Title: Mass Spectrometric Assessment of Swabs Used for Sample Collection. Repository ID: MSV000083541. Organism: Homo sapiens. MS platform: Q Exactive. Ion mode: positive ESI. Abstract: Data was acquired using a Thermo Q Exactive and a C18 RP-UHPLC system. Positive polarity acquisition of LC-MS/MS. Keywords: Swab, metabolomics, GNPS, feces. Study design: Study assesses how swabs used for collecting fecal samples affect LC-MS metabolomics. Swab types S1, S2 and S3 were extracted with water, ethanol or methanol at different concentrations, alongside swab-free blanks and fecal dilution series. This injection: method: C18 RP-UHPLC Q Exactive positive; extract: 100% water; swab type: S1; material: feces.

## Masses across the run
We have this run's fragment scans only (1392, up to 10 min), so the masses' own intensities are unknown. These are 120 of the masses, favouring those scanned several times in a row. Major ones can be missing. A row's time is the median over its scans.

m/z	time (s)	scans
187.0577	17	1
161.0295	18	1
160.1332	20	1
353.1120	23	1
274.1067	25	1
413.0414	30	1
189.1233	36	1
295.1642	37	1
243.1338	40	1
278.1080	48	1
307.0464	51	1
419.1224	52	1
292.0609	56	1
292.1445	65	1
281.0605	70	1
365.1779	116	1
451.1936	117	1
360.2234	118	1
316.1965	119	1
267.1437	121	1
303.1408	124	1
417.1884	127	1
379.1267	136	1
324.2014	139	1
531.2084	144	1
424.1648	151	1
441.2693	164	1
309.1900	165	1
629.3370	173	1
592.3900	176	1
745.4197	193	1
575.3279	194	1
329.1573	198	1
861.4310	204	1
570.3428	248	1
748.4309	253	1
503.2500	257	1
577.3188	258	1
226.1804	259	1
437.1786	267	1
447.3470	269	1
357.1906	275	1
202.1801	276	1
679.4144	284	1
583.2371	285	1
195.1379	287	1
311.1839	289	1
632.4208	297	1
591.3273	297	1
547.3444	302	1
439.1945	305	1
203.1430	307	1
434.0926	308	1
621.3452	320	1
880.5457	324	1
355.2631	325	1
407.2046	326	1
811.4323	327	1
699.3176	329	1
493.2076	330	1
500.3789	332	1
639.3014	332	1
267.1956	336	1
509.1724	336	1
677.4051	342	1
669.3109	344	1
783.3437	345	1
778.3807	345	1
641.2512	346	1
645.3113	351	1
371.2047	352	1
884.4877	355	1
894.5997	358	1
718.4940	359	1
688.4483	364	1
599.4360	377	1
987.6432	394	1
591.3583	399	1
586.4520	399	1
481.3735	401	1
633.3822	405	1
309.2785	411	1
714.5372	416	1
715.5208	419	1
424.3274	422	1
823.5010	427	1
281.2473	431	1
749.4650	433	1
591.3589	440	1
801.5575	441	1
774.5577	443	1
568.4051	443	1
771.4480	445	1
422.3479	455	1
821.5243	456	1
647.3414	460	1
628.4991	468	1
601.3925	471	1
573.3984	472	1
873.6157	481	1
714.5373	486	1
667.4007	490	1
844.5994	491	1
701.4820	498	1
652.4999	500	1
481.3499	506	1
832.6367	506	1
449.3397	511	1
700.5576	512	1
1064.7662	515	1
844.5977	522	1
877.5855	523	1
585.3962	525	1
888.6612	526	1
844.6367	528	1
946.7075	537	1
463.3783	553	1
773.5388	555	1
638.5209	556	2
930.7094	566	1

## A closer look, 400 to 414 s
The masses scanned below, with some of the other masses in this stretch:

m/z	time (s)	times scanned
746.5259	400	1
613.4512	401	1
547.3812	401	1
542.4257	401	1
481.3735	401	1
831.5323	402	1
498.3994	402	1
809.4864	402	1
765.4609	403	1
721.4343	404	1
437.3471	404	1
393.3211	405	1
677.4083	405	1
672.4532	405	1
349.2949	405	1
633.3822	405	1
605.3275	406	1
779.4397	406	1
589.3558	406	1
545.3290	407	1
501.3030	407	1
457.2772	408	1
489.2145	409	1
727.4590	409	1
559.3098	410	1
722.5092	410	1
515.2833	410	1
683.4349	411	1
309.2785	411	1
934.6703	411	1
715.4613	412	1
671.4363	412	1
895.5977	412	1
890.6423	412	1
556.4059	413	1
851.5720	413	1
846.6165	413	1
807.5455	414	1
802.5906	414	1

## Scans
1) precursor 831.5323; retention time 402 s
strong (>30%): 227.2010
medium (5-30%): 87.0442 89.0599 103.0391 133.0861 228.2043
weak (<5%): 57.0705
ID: Ion formula probably C40H79O17+. Estimated probability 0.80.
Fragment ions:
  87.0442 = C4H7O2+
  89.0599 = C4H9O2+
  103.0391 = C4H7O3+
  227.2010 = C14H27O2+

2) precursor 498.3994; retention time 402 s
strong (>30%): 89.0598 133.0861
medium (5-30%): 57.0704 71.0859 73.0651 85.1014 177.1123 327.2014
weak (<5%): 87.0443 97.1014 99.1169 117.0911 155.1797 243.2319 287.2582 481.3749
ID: [M+NH4]+ of C25H52O8; a weak lead is CCCCCCCCCCCOCCOCCOCCOCCOCCOCCOCCO or something close to it. Estimated probability 0.54.
Fragment ions:
  57.0704 = C4H9+
  71.0859 = C5H11+
  73.0651 = C4H9O+
  85.1014 = C6H13+
  89.0598 = C4H9O2+
  327.2014 = C14H31O8+

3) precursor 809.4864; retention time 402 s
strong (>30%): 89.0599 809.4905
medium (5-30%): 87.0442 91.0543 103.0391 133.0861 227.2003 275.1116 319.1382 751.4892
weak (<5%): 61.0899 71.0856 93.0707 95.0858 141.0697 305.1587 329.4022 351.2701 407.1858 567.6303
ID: Likely formula C38H74O16 ([M+Na]+, ion C38H74NaO16+). Another ion of the same compound would help confirm this. Estimated probability 0.86.
Fragment ions:
  71.0856 = C5H11+
  87.0442 = C4H7O2+
  89.0599 = C4H9O2+
  91.0543 = C7H7+
  93.0707 = C7H9+
  95.0858 = C7H11+
  103.0391 = C4H7O3+
  141.0697 = C11H9+
  227.2003 = C14H27O2+
  319.1382 = C14H23O8+
  407.1858 = C25H27O5+
  809.4905 = C38H74NaO16+ (precursor)

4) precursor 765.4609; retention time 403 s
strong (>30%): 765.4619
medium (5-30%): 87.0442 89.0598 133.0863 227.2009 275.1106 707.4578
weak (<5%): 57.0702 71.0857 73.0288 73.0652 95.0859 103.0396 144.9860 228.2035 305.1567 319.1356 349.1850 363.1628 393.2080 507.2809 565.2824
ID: [M+Na]+ of C36H70O15; a weak lead is CCCCCCCCCCCC(=O)OCCOCCOCCOCCOCCOCCOCCOCCOCCOCCOCCOCC(=O)O or something close to it. Another ion of the same compound would help confirm this. Estimated probability 0.60.
Fragment ions:
  57.0702 = C4H9+
  71.0857 = C5H11+
  73.0288 = C3H5O2+
  73.0652 = C4H9O+
  87.0442 = C4H7O2+
  89.0598 = C4H9O2+
  95.0859 = C7H11+
  103.0396 = C4H7O3+
  227.2009 = C14H27O2+
  275.1106 = C10H20NaO7+
  305.1567 = C12H26NaO7+
  319.1356 = C12H24NaO8+
  363.1628 = C14H28NaO9+
  393.2080 = C25H29O4+
  507.2809 = C24H43O11+
  565.2824 = C24H46NaO13+
  765.4619 = C36H70NaO15+ (precursor)

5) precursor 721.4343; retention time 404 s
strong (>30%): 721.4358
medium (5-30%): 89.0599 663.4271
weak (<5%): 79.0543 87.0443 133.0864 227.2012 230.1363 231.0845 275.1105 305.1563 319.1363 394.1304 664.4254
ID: Ion formula C34H66NaO14+; adduct and structure open. Estimated probability 0.99.
Fragment ions:
  79.0543 = C6H7+
  87.0443 = C4H7O2+
  89.0599 = C4H9O2+
  227.2012 = C14H27O2+
  231.0845 = C8H16NaO6+
  275.1105 = C10H20NaO7+
  305.1563 = C12H26NaO7+
  319.1363 = C12H24NaO8+
  721.4358 = C34H66NaO14+ (precursor)

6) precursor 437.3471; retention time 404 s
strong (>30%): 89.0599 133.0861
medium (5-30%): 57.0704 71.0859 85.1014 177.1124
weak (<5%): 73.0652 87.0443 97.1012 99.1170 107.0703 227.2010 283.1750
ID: [M+H]+ of C23H48O7; a weak lead is CCCCCCCCCCCOCCOCCOCCOCCOCCOCCO or something close to it. Estimated probability 0.60.
Fragment ions:
  57.0704 = C4H9+
  71.0859 = C5H11+
  85.1014 = C6H13+
  89.0599 = C4H9O2+

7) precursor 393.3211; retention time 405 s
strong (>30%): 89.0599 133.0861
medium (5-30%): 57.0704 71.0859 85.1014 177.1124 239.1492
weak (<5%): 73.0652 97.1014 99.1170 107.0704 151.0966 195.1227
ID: [M+H]+ of C21H44O6; probably 2-[2-[2-[2-(2-undecoxyethoxy)ethoxy]ethoxy]ethoxy]ethanol, CCCCCCCCCCCOCCOCCOCCOCCOCCO or a near isomer. Estimated probability 0.71.
Fragment ions:
  57.0704 = C4H9+
  71.0859 = C5H11+
  85.1014 = C6H13+
  239.1492 = C10H23O6+

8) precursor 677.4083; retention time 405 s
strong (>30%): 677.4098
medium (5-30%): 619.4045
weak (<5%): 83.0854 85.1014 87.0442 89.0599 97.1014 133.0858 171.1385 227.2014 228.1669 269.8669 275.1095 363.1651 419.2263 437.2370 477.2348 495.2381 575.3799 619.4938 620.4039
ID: [M+Na]+ of C32H62O13; probably CCCCCCCCCCCC(=O)OCCOCCOCCOCCOCCOCCOCCOCCOCCOCC(=O)O or a near isomer. Estimated probability 0.72.
Fragment ions:
  83.0854 = C6H11+
  85.1014 = C6H13+
  87.0442 = C4H7O2+
  89.0599 = C4H9O2+
  171.1385 = C10H19O2+
  227.2014 = C14H27O2+
  275.1095 = C10H20NaO7+
  363.1651 = C16H27O9+
  419.2263 = C18H36NaO9+
  437.2370 = C18H38NaO10+
  575.3799 = C30H55O10+
  677.4098 = C32H62NaO13+ (precursor)

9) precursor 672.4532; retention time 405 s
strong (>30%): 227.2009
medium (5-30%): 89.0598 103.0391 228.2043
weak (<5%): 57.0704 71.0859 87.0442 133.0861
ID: Comes out with scan 8, and together they fit one molecule, C32H62O13, as [M+Na]+ there and [M+NH4]+ here. [M+NH4]+ of C32H62O13; probably CCCCCCCCCCCC(=O)OCCOCCOCCOCCOCCOCCOCCOCCOCCOCC(=O)O or a near isomer. Estimated probability 0.74.
Fragment ions:
  87.0442 = C4H7O2+
  89.0598 = C4H9O2+
  103.0391 = C4H7O3+
  227.2009 = C14H27O2+

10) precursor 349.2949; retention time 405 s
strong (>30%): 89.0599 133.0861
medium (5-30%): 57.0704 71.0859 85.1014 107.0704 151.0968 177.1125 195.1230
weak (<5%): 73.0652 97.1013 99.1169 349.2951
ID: [M+H]+ of C19H40O5; probably 2-[2-[2-(2-undecoxyethoxy)ethoxy]ethoxy]ethanol, CCCCCCCCCCCOCCOCCOCCOCCO or a near isomer. Estimated probability 0.72. Class: Organooxygen compounds.
Fragment ions:
  57.0704 = C4H9+
  71.0859 = C5H11+
  85.1014 = C6H13+
  107.0704 = C4H11O3+
  151.0968 = C6H15O4+
  195.1230 = C8H19O5+
  349.2951 = C19H41O5+ (precursor)

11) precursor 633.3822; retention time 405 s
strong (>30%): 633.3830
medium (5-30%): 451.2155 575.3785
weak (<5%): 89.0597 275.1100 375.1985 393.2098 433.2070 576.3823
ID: [M+Na]+ of C30H58O12; probably CCCCCCCCCCCC(=O)OCCOCCOCCOCCOCCOCCOCCOCCOCC(=O)O or a near isomer. Estimated probability 0.73.
Fragment ions:
  89.0597 = C4H9O2+
  275.1100 = C10H20NaO7+
  375.1985 = C16H32NaO8+
  393.2098 = C16H34NaO9+
  451.2155 = C18H36NaO11+
  633.3830 = C30H58NaO12+ (precursor)

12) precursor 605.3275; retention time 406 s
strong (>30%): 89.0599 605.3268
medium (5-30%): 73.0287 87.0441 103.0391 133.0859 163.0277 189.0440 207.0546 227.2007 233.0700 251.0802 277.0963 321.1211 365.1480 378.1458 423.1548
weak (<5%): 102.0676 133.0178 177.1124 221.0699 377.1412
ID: Low-mass fragments fit 103.0391 C4H7O3+, 89.0599 C4H9O2+, 87.0441 C4H7O2+, 73.0287 C3H5O2+.

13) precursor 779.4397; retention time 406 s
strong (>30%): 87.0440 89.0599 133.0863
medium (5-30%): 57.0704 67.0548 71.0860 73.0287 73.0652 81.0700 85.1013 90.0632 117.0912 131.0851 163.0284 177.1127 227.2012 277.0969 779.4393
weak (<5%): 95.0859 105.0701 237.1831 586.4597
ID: Low-mass fragments fit 131.0851 C10H11+, 117.0912 C6H13O2+, 89.0599 C4H9O2+, 87.0440 C4H7O2+, 85.1013 C6H13+, 81.0700 C6H9+, 73.0652 C4H9O+, 73.0287 C3H5O2+, 71.0860 C5H11+, 67.0548 C5H7+, 57.0704 C4H9+.

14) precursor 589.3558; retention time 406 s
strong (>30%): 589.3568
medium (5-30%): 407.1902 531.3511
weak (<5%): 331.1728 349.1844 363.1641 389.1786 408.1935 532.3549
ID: [M+Na]+ of C28H54O11; probably CCCCCCCCCCCC(=O)OCCOCCOCCOCCOCCOCCOCCOCC(=O)O or a near isomer. Estimated probability 0.74.
Fragment ions:
  331.1728 = C14H28NaO7+
  349.1844 = C14H30NaO8+
  389.1786 = C16H30NaO9+
  531.3511 = C26H52NaO9+
  589.3568 = C28H54NaO11+ (precursor)

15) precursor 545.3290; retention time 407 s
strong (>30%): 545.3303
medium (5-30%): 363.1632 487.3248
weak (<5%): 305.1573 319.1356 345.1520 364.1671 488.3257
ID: [M+Na]+ of C26H50O10; a weak lead is CCCCCCCCCCCC(=O)OCCOCCOCCOCCOCCOCCOCC(=O)O or something close to it. Estimated probability 0.68.
Fragment ions:
  305.1573 = C12H26NaO7+
  319.1356 = C12H24NaO8+
  345.1520 = C14H26NaO8+
  363.1632 = C14H28NaO9+
  487.3248 = C24H48NaO8+
  545.3303 = C26H50NaO10+ (precursor)

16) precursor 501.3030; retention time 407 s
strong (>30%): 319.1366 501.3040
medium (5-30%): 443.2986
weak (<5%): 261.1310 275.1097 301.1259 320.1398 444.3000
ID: [M+Na]+ of C24H46O9; probably CCCCCCCCCCCC(=O)OCCOCCOCCOCCOCCOCC(=O)O or a near isomer. Estimated probability 0.74. Class: Carboxylic acids and derivatives.
Fragment ions:
  261.1310 = C10H22NaO6+
  319.1366 = C12H24NaO8+
  443.2986 = C22H44NaO7+
  501.3040 = C24H46NaO9+ (precursor)

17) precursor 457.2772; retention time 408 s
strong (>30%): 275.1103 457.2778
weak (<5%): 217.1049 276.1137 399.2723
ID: [M+Na]+ of C22H42O8; probably CCCCCCCCCCCC(=O)OCCOCCOCCOCCOCC(=O)O or a near isomer. Estimated probability 0.70.
Fragment ions:
  275.1103 = C10H20NaO7+
  399.2723 = C20H40NaO6+
  457.2778 = C22H42NaO8+ (precursor)

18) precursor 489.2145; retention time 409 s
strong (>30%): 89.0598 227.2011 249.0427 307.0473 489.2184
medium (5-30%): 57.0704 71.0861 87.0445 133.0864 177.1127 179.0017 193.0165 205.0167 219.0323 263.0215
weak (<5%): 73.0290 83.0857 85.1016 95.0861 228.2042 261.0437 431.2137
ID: Low-mass fragments fit 89.0598 C4H9O2+, 87.0445 C4H7O2+, 71.0861 C5H11+, 57.0704 C4H9+.

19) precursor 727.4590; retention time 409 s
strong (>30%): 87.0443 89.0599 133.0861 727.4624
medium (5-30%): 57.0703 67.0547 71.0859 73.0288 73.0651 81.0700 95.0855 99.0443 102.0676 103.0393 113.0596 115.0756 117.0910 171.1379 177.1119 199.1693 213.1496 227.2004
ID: Ion formula probably C37H68NaO12+. A better scan would help confirm this. Estimated probability 0.70.
Candidates for C37H68O12 [M+Na]+, with the chance of each:
  CCCCCCC(C)(C)c1ccc(OCCOCCOCCOCCOCCOCCOCCOCCOCCOCCOCCO)cc1 (9%)
  CCCCCCCCCc1ccc(OCCOCCOCCOCCOCCOCCOCCOCCOCCOCCOCCO)cc1 (3%)
  none of these (88%)
Fragment ions:
  57.0703 = C4H9+
  67.0547 = C5H7+
  71.0859 = C5H11+
  73.0288 = C3H5O2+
  73.0651 = C4H9O+
  81.0700 = C6H9+
  87.0443 = C4H7O2+
  89.0599 = C4H9O2+
  95.0855 = C7H11+
  99.0443 = C5H7O2+
  103.0393 = C4H7O3+
  113.0596 = C6H9O2+
  115.0756 = C6H11O2+
  117.0910 = C6H13O2+
  171.1379 = C10H19O2+
  199.1693 = C12H23O2+
  213.1496 = C12H21O3+
  227.2004 = C14H27O2+
  727.4624 = C37H68NaO12+ (precursor)

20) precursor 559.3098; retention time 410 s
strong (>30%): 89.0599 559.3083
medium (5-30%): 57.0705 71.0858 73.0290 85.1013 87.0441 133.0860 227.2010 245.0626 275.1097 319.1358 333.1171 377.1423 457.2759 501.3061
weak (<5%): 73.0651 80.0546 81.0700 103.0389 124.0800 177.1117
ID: Low-mass fragments fit 103.0389 C4H7O3+, 89.0599 C4H9O2+, 87.0441 C4H7O2+, 85.1013 C6H13+, 81.0700 C6H9+, 73.0651 C4H9O+, 73.0290 C3H5O2+, 71.0858 C5H11+, 57.0705 C4H9+.

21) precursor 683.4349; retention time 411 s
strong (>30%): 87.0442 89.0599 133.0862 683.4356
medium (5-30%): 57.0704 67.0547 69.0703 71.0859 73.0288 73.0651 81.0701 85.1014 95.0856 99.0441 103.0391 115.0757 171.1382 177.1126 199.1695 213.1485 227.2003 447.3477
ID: Likely formula C35H64O11 ([M+Na]+, ion C35H64NaO11+). A better scan would help confirm this. Estimated probability 0.76.
Candidates for C35H64O11 [M+Na]+, with the chance of each:
  CCCCCCC(C)(C)c1ccc(OCCOCCOCCOCCOCCOCCOCCOCCOCCOCCO)cc1 (10%)
  CCCCCCCCCc1ccc(OCCOCCOCCOCCOCCOCCOCCOCCOCCOCCO)cc1 (5%)
  none of these (85%)
Fragment ions:
  57.0704 = C4H9+
  67.0547 = C5H7+
  69.0703 = C5H9+
  71.0859 = C5H11+
  73.0288 = C3H5O2+
  73.0651 = C4H9O+
  81.0701 = C6H9+
  85.1014 = C6H13+
  87.0442 = C4H7O2+
  89.0599 = C4H9O2+
  95.0856 = C7H11+
  99.0441 = C5H7O2+
  103.0391 = C4H7O3+
  115.0757 = C6H11O2+
  171.1382 = C10H19O2+
  199.1695 = C12H23O2+
  213.1485 = C12H21O3+
  227.2003 = C14H27O2+
  447.3477 = C28H47O4+
  683.4356 = C35H64NaO11+ (precursor)

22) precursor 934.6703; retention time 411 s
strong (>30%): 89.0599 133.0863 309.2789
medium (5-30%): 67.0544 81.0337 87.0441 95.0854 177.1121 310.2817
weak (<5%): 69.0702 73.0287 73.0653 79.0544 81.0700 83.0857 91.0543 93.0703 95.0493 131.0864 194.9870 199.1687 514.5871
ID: Low-mass fragments fit 95.0854 C7H11+, 89.0599 C4H9O2+, 87.0441 C4H7O2+, 81.0337 C5H5O+, 67.0544 C5H7+.

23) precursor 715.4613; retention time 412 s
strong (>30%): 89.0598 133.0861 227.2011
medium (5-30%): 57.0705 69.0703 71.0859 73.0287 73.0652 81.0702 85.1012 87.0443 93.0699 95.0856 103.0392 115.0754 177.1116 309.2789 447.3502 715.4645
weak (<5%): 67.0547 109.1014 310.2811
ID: Ion formula probably C36H68NaO12+. Another ion of the same compound would help confirm this. Estimated probability 0.71.
Fragment ions:
  57.0705 = C4H9+
  67.0547 = C5H7+
  69.0703 = C5H9+
  71.0859 = C5H11+
  73.0287 = C3H5O2+
  73.0652 = C4H9O+
  81.0702 = C6H9+
  85.1012 = C6H13+
  87.0443 = C4H7O2+
  89.0598 = C4H9O2+
  93.0699 = C7H9+
  95.0856 = C7H11+
  103.0392 = C4H7O3+
  115.0754 = C6H11O2+
  227.2011 = C14H27O2+
  309.2789 = C20H37O2+
  715.4645 = C36H68NaO12+ (precursor)

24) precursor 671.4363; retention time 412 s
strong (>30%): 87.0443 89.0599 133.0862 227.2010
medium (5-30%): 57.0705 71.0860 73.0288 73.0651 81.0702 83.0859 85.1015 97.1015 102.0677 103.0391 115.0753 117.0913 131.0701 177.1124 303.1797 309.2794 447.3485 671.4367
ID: Formula candidates: C36H63O11+, score 0.75. The first would be C36H62O11 as [M+H]+. Assuming C36H63O11+: assigned ions: 447.3485 C28H47O4+, 309.2794 C20H37O2+, 303.1797 C15H27O6+, 227.2010 C14H27O2+, 131.0701 C6H11O3+, 117.0913 C6H13O2+, 115.0753 C6H11O2+, 103.0391 C4H7O3+, 97.1015 C7H13+, 89.0599 C4H9O2+, 87.0443 C4H7O2+, 85.1015 C6H13+, 83.0859 C6H11+, 81.0702 C6H9+, 73.0651 C4H9O+, 73.0288 C3H5O2+, 71.0860 C5H11+, 57.0705 C4H9+.

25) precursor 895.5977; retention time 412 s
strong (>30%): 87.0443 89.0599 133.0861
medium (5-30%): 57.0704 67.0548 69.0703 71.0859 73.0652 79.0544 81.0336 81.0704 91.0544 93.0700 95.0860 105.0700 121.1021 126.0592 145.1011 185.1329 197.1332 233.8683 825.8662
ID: Low-mass fragments fit 145.1011 C11H13+, 105.0700 C8H9+, 95.0860 C7H11+, 93.0700 C7H9+, 91.0544 C7H7+, 89.0599 C4H9O2+, 87.0443 C4H7O2+, 81.0704 C6H9+, 81.0336 C5H5O+, 79.0544 C6H7+, 73.0652 C4H9O+, 71.0859 C5H11+, 69.0703 C5H9+, 67.0548 C5H7+, 57.0704 C4H9+.

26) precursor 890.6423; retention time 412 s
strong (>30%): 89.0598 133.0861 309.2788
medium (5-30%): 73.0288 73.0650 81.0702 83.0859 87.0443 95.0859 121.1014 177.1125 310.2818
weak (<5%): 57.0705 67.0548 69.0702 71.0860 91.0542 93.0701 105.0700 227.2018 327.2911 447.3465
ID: Low-mass fragments fit 121.1014 C9H13+, 95.0859 C7H11+, 89.0598 C4H9O2+, 87.0443 C4H7O2+, 83.0859 C6H11+, 81.0702 C6H9+, 73.0650 C4H9O+, 73.0288 C3H5O2+.

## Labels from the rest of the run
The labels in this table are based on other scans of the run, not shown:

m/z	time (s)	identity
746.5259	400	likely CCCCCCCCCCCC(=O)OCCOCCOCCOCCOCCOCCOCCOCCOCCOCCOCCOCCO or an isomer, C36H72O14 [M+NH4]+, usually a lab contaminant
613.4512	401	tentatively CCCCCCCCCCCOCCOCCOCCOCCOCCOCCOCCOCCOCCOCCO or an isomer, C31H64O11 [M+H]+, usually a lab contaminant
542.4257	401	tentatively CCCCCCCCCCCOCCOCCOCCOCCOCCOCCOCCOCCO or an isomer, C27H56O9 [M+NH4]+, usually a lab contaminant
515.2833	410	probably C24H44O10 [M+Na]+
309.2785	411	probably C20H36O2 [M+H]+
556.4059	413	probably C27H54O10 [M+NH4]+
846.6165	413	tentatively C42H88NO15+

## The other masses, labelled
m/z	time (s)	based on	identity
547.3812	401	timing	probably [M+Na]+ of the molecule that gives 542.4257 (tentatively CCCCCCCCCCCOCCOCCOCCOCCOCCOCCOCCOCCO or an isomer), usually a lab contaminant
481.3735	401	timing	probably [M+H]+ of the molecule that gives 498.3994 (tentatively CCCCCCCCCCCOCCOCCOCCOCCOCCOCCOCCO or an isomer), usually a lab contaminant
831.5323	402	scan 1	tentatively C40H79O17+
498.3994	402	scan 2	tentatively CCCCCCCCCCCOCCOCCOCCOCCOCCOCCOCCO or an isomer, C25H52O8 [M+NH4]+, usually a lab contaminant
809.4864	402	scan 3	probably C38H74O16 [M+Na]+, in a PEG-type series, so probably a contaminant
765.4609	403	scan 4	tentatively CCCCCCCCCCCC(=O)OCCOCCOCCOCCOCCOCCOCCOCCOCCOCCOCCOCC(=O)O or an isomer, C36H70O15 [M+Na]+, usually a lab contaminant
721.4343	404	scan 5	C34H66NaO14+, in a PEG-type series, so probably a contaminant
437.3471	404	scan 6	tentatively CCCCCCCCCCCOCCOCCOCCOCCOCCOCCO or an isomer, C23H48O7 [M+H]+, usually a lab contaminant
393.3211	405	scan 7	likely 2-[2-[2-[2-(2-undecoxyethoxy)ethoxy]ethoxy]ethoxy]ethanol or an isomer, C21H44O6 [M+H]+, usually a lab contaminant
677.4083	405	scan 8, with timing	probably [M+Na]+ of the molecule that gives 672.4532 (C32H62O13), usually a lab contaminant
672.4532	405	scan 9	likely CCCCCCCCCCCC(=O)OCCOCCOCCOCCOCCOCCOCCOCCOCCOCC(=O)O or an isomer, C32H62O13 [M+NH4]+, usually a lab contaminant
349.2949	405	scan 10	likely 2-[2-[2-(2-undecoxyethoxy)ethoxy]ethoxy]ethanol or an isomer, C19H40O5 [M+H]+, usually a lab contaminant
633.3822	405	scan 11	likely CCCCCCCCCCCC(=O)OCCOCCOCCOCCOCCOCCOCCOCCOCC(=O)O or an isomer, C30H58O12 [M+Na]+, usually a lab contaminant
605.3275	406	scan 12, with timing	probably [M+K]+ of the molecule that gives 589.3558 (C28H54O11), usually a lab contaminant
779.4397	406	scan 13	no label
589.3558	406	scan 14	likely CCCCCCCCCCCC(=O)OCCOCCOCCOCCOCCOCCOCCOCC(=O)O or an isomer, C28H54O11 [M+Na]+, usually a lab contaminant
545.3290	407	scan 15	tentatively CCCCCCCCCCCC(=O)OCCOCCOCCOCCOCCOCCOCC(=O)O or an isomer, C26H50O10 [M+Na]+, usually a lab contaminant
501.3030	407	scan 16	likely CCCCCCCCCCCC(=O)OCCOCCOCCOCCOCCOCC(=O)O or an isomer, C24H46O9 [M+Na]+, usually a lab contaminant
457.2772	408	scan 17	likely CCCCCCCCCCCC(=O)OCCOCCOCCOCCOCC(=O)O or an isomer, C22H42O8 [M+Na]+, usually a lab contaminant
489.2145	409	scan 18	no label
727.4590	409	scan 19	tentatively C37H68NaO12+
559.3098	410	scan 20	no label
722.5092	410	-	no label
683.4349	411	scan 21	probably C35H64O11 [M+Na]+
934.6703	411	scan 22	no label
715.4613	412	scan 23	tentatively C36H68NaO12+
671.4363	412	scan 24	no label
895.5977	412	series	likely a PEG-type polymer or detergent, one of a series 44.026 Da apart in neutral mass
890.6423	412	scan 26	no label
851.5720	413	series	likely a PEG-type polymer or detergent, one of a series 44.026 Da apart in neutral mass
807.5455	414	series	likely a PEG-type polymer or detergent, one of a series 44.026 Da apart in neutral mass
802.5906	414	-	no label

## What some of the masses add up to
- At 401 s, 2 masses probably come from one molecule, tentatively CCCCCCCCCCCOCCOCCOCCOCCOCCOCCOCCOCCO or an isomer (C27H56O9), usually a lab contaminant: 542.4257 [M+NH4]+ and 547.3812 [M+Na]+.
- At 402 s, 2 masses probably come from one molecule, tentatively CCCCCCCCCCCOCCOCCOCCOCCOCCOCCOCCO or an isomer (C25H52O8), usually a lab contaminant: 498.3994 [M+NH4]+ and 481.3735 [M+H]+.
- At 405 s, 2 masses probably come from one molecule, likely CCCCCCCCCCCC(=O)OCCOCCOCCOCCOCCOCCOCCOCCOCCOCC(=O)O or an isomer (C32H62O13), usually a lab contaminant: 672.4532 [M+NH4]+ and 677.4083 [M+Na]+.
- At 406 s, 2 masses probably come from one molecule, likely CCCCCCCCCCCC(=O)OCCOCCOCCOCCOCCOCCOCCOCC(=O)O or an isomer (C28H54O11), usually a lab contaminant: 589.3558 [M+Na]+ and 605.3275 [M+K]+.